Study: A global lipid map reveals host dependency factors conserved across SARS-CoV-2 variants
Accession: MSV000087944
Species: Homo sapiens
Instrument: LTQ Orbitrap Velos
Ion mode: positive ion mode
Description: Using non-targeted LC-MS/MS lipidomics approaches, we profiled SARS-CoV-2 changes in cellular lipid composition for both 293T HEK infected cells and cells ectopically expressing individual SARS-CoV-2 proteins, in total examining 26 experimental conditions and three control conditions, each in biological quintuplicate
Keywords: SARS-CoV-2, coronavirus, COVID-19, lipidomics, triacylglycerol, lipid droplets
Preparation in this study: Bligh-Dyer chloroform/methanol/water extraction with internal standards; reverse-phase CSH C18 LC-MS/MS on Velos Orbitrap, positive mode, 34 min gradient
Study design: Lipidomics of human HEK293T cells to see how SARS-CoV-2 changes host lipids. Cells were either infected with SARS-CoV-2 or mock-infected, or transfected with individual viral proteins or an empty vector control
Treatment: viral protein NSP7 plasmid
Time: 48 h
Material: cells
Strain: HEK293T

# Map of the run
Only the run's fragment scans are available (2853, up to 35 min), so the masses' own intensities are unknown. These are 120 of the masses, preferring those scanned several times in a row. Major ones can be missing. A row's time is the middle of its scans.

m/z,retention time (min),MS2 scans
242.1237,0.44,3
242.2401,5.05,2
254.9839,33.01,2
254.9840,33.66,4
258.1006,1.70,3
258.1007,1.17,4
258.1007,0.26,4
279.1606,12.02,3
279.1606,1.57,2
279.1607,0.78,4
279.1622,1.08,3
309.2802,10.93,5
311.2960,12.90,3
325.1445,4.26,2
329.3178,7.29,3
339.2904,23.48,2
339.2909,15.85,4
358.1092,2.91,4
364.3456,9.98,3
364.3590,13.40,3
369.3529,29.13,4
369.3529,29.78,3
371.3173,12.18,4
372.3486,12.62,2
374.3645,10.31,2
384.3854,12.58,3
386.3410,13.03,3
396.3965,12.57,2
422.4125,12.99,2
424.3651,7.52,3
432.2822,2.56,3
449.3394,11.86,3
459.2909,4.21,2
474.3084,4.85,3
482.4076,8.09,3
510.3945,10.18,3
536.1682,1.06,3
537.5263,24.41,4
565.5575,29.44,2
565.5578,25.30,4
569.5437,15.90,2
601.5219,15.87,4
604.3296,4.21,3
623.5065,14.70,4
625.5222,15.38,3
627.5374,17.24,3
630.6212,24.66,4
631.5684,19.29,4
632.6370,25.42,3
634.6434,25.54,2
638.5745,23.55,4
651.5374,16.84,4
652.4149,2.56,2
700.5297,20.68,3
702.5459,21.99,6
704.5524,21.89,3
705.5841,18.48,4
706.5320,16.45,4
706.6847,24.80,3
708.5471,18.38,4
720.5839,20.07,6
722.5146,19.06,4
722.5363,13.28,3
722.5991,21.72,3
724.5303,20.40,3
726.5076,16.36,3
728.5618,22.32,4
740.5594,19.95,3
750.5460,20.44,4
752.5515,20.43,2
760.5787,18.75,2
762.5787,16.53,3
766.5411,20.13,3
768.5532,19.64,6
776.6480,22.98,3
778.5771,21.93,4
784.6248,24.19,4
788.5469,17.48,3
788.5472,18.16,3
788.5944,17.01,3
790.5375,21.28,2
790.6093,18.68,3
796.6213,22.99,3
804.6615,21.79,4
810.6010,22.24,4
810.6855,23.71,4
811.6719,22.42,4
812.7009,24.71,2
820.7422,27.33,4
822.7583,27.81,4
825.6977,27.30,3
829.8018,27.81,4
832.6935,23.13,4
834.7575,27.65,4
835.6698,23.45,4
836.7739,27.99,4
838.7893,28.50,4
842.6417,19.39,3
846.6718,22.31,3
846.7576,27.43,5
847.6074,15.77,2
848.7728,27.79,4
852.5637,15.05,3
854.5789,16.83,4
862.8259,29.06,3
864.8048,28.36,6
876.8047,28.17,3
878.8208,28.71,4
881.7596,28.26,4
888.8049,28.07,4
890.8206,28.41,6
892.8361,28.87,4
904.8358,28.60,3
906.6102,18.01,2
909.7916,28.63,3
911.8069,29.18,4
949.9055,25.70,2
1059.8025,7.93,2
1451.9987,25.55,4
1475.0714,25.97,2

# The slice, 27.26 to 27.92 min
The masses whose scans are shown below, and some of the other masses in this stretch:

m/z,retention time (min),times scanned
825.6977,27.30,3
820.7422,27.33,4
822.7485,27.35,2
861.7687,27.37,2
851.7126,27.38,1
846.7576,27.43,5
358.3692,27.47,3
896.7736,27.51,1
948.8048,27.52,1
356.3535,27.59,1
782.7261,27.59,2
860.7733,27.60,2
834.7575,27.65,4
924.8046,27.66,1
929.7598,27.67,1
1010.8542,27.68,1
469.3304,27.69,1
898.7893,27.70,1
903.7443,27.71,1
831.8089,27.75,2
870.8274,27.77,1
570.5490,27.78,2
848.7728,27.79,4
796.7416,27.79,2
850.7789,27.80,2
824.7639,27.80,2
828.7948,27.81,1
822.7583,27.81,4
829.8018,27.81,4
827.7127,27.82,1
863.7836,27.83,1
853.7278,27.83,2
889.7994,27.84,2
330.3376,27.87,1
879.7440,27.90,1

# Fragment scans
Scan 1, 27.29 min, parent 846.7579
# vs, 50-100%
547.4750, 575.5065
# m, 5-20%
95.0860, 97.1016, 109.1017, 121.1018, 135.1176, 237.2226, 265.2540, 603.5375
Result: Lipid: TG 50:3 (C53H96O6, [M+NH4]+).

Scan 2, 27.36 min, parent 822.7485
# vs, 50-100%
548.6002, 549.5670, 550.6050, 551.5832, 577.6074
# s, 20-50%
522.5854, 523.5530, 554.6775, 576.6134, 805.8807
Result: Ion formula probably C51H98NO6+. What was isolated is the M+2 isotope of that ion.

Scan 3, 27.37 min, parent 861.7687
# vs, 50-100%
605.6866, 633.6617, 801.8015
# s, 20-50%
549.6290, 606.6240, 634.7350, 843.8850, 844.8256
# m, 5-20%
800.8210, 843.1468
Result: Ion formula probably C53H101N2O6+. This ion alone may not settle the call.

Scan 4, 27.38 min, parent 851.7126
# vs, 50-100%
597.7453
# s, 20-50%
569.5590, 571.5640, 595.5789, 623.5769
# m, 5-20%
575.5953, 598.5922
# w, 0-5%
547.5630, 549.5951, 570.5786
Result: Comes out with scan 1, and the two masses fit one molecule, C53H96O6, as [M+NH4]+ there and [M+Na]+ here. So this ion is probably C53H96NaO6+.

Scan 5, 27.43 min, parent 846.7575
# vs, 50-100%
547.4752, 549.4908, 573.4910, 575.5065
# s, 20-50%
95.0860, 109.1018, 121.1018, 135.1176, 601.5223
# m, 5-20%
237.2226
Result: [M+NH4]+ of TG 50:3, C53H96O6 (rule-based lipid annotation). Sum composition; the individual chains are not resolved.

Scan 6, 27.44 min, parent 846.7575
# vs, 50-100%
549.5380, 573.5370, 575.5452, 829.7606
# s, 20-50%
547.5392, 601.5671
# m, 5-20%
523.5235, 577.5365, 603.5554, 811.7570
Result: Ion formula probably C53H100NO6+.

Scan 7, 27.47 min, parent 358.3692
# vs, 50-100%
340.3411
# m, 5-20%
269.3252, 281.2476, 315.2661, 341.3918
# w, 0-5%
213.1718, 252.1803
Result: Ion formula probably C22H48NO2+. A better scan would help confirm this.

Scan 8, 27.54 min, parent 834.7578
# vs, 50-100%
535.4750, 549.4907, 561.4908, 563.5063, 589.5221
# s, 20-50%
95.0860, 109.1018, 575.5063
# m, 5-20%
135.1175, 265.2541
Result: triacylglycerol; TG 49:2; C52H96O6; [M+NH4]+.

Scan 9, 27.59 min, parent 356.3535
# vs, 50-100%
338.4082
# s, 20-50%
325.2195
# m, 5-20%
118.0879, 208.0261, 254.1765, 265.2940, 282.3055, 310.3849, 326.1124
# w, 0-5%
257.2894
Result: Composition C22H46NO2+; not identified further. Much of the strong signal is not assigned to this ion.

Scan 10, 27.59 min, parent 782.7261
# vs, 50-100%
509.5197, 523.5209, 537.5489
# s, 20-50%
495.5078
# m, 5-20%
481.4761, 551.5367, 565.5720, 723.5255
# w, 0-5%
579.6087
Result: Composition C48H96NO6+; not identified further.

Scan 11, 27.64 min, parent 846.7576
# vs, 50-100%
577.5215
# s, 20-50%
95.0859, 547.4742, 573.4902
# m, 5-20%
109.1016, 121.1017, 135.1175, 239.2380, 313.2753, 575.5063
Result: Lipid: TG 50:3 (C53H96O6, [M+NH4]+). Sum composition; the individual chains are not resolved.

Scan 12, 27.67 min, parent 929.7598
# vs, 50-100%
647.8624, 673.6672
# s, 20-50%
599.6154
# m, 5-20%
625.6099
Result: Composition C59H102NaO6+; not identified further. A better scan would help confirm this.

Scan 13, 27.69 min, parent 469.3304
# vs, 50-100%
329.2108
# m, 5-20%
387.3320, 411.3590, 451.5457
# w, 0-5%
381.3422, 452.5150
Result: Ion formula probably C28H46NaO4+.

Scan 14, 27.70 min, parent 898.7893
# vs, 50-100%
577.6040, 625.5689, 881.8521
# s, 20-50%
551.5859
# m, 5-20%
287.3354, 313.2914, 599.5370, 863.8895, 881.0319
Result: Ion formula probably C57H104NO6+.

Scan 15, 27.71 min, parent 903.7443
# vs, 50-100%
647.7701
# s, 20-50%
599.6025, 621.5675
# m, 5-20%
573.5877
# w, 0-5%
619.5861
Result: Composition C57H100NaO6+; not identified further. A better scan would help confirm this.

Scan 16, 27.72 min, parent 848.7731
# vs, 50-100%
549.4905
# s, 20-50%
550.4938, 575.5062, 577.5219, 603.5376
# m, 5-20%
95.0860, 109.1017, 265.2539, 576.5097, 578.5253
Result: triacylglycerol; TG 50:2; C53H98O6; [M+NH4]+.

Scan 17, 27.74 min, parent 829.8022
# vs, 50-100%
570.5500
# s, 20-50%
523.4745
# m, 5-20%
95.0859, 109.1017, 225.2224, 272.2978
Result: Fragments with one fitting formula: 109.1017 C8H13+, 95.0859 C7H11+. No confident formula. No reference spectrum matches.

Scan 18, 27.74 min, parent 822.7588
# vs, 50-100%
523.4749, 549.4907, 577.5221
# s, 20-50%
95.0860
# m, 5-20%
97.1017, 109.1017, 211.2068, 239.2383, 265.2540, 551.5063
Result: [M+NH4]+ of TG 48:1, C51H96O6 (rule-based lipid annotation).

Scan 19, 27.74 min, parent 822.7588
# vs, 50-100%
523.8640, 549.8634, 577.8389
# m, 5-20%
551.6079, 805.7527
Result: Ion formula probably C51H100NO6+. A better scan would help confirm this. Much of the strong signal is not assigned to this ion.

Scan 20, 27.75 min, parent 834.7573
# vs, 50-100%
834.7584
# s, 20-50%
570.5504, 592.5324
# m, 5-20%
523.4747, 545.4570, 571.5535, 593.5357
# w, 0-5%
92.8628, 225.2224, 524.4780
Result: Ion formula probably C52H100NO6+. A better scan would help confirm this.

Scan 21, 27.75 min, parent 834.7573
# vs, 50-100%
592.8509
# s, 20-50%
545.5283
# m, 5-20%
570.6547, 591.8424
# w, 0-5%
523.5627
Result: Composition C52H100NO6+; not identified further. A better scan would help confirm this. Much of the strong signal is not assigned to this ion.

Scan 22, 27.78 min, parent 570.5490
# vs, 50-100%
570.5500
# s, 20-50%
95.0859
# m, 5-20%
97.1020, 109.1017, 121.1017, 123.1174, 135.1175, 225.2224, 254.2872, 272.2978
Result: Fragments with one fitting formula: 135.1175 C10H15+, 123.1174 C9H15+, 121.1017 C9H13+, 109.1017 C8H13+, 95.0859 C7H11+. No confident formula. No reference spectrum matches.

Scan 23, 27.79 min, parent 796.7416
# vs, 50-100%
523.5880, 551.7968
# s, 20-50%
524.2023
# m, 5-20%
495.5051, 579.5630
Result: Ion formula probably C49H98NO6+. A better scan would help confirm this. Much of the strong signal is not assigned to this ion.

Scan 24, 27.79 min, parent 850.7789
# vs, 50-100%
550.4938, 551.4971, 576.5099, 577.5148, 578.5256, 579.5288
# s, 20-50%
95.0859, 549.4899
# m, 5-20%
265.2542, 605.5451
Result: Ion formula probably C53H102NO6+. What was isolated is the M+2 isotope of that ion.

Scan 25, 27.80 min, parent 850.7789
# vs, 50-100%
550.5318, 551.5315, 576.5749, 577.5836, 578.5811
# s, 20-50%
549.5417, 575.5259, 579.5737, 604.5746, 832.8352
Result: Ion formula probably C53H102NO6+. What was isolated is the M+2 isotope of that ion.

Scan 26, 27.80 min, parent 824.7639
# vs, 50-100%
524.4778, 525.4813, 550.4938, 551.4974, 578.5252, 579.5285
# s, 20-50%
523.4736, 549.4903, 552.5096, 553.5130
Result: Ion formula probably C51H100NO6+. What was isolated is the M+2 isotope of that ion.

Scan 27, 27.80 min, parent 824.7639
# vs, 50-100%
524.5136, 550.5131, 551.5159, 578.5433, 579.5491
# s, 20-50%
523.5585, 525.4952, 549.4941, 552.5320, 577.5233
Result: Ion formula probably C51H100NO6+. What was isolated is the M+2 isotope of that ion.

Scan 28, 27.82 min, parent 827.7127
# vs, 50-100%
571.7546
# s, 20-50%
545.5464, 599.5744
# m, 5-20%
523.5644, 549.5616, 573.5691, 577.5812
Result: Comes out with scan 18, and the two masses fit one molecule, C51H96O6, as [M+NH4]+ there and [M+Na]+ here. That would make the ion C51H96NaO6+.

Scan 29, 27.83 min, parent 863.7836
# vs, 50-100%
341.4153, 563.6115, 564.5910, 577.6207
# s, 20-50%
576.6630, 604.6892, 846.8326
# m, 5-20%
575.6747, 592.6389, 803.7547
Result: Ion formula probably C53H103N2O6+. This ion alone may not settle the call.

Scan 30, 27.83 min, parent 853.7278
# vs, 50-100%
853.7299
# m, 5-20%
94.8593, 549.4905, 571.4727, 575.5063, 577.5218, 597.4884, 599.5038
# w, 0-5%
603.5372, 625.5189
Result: Comes out with scan 16, and the two masses fit one molecule, C53H98O6, as [M+NH4]+ there and [M+Na]+ here. So this ion is probably C53H98NaO6+.

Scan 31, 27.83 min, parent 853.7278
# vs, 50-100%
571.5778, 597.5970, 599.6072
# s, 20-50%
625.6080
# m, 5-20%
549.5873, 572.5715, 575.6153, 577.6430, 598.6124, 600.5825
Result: Appears at about the same time as scan 16, and together they fit one molecule, C53H98O6, as [M+NH4]+ there and [M+Na]+ here. That would make the ion C53H98NaO6+.

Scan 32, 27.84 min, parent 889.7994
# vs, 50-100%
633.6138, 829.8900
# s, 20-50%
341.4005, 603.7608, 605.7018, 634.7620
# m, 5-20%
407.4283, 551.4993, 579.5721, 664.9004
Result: Composition C55H105N2O6+; not identified further. This ion alone may not settle the call.

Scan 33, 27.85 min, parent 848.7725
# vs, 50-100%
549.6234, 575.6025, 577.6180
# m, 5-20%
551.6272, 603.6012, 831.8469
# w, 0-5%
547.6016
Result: Composition C53H102NO6+; not identified further. Class: Glycerolipids. A better scan would help confirm this.

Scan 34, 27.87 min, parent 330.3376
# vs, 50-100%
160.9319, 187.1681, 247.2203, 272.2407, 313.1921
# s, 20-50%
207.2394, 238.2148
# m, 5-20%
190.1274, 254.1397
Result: Ion formula probably C20H44NO2+. Much of the strong signal is not assigned to this ion.

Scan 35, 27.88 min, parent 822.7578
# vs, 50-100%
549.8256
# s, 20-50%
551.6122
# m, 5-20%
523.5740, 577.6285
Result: Ion formula probably C51H100NO6+. A better scan would help confirm this. Much of the strong signal is not assigned to this ion.

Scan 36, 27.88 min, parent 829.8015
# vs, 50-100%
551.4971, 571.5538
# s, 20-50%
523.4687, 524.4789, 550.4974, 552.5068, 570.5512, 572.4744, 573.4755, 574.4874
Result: No confident formula. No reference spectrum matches.

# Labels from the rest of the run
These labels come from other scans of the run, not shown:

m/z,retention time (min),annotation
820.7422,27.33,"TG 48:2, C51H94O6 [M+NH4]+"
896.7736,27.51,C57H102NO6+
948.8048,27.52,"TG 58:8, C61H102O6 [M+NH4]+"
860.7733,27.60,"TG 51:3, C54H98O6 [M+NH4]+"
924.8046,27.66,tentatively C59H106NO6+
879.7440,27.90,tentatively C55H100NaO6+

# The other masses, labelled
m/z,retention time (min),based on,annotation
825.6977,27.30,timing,probably [M+Na]+ of the molecule that gives 820.7422 (TG 48:2)
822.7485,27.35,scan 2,perhaps an isotope peak of C51H98NO6+
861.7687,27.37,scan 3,tentatively C53H101N2O6+
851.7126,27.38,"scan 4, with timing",probably [M+Na]+ of the molecule that gives 846.7576 (TG 50:3)
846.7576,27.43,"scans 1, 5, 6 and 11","TG 50:3, C53H96O6 [M+NH4]+"
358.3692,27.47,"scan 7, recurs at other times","tentatively C22H48NO2+ (perhaps background, or a peak's tail)"
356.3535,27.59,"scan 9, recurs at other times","probably C22H46NO2+ (the spectrum may be mixed) (perhaps background, or a peak's tail)"
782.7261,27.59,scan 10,C48H96NO6+
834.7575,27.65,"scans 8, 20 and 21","TG 49:2, C52H96O6 [M+NH4]+"
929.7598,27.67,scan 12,probably C59H102NaO6+
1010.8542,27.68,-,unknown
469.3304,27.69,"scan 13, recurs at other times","tentatively C28H46NaO4+ (perhaps background, or a peak's tail)"
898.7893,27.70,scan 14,tentatively C57H104NO6+
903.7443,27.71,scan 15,probably C57H100NaO6+
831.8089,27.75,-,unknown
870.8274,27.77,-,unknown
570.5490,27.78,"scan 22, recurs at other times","unknown (perhaps background, or a peak's tail)"
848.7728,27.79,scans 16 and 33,"TG 50:2, C53H98O6 [M+NH4]+"
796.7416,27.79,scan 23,tentatively C49H98NO6+ (the spectrum may be mixed)
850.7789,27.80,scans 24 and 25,perhaps an isotope peak of C53H102NO6+
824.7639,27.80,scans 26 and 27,perhaps an isotope peak of C51H100NO6+
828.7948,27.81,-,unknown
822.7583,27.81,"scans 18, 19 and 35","TG 48:1, C51H96O6 [M+NH4]+"
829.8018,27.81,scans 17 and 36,unknown
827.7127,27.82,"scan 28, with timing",probably [M+Na]+ of the molecule that gives 822.7583 (TG 48:1)
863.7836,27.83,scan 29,tentatively C53H103N2O6+
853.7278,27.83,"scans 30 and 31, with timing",probably [M+Na]+ of the molecule that gives 848.7728 (TG 50:2)
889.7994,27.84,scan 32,probably C55H105N2O6+
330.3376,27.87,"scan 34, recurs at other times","tentatively C20H44NO2+ (the spectrum may be mixed) (perhaps background, or a peak's tail)"

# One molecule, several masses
- At 27.33 min, 2 masses probably come from one molecule, TG 48:2 (C51H94O6): 820.7422 [M+NH4]+ and 825.6977 [M+Na]+.
- At 27.43 min, 2 masses probably come from one molecule, TG 50:3 (C53H96O6): 846.7576 [M+NH4]+ and 851.7126 [M+Na]+.
- At 27.79 min, 2 masses probably come from one molecule, TG 50:2 (C53H98O6): 848.7728 [M+NH4]+ and 853.7278 [M+Na]+.
- At 27.81 min, 2 masses probably come from one molecule, TG 48:1 (C51H96O6): 822.7583 [M+NH4]+ and 827.7127 [M+Na]+.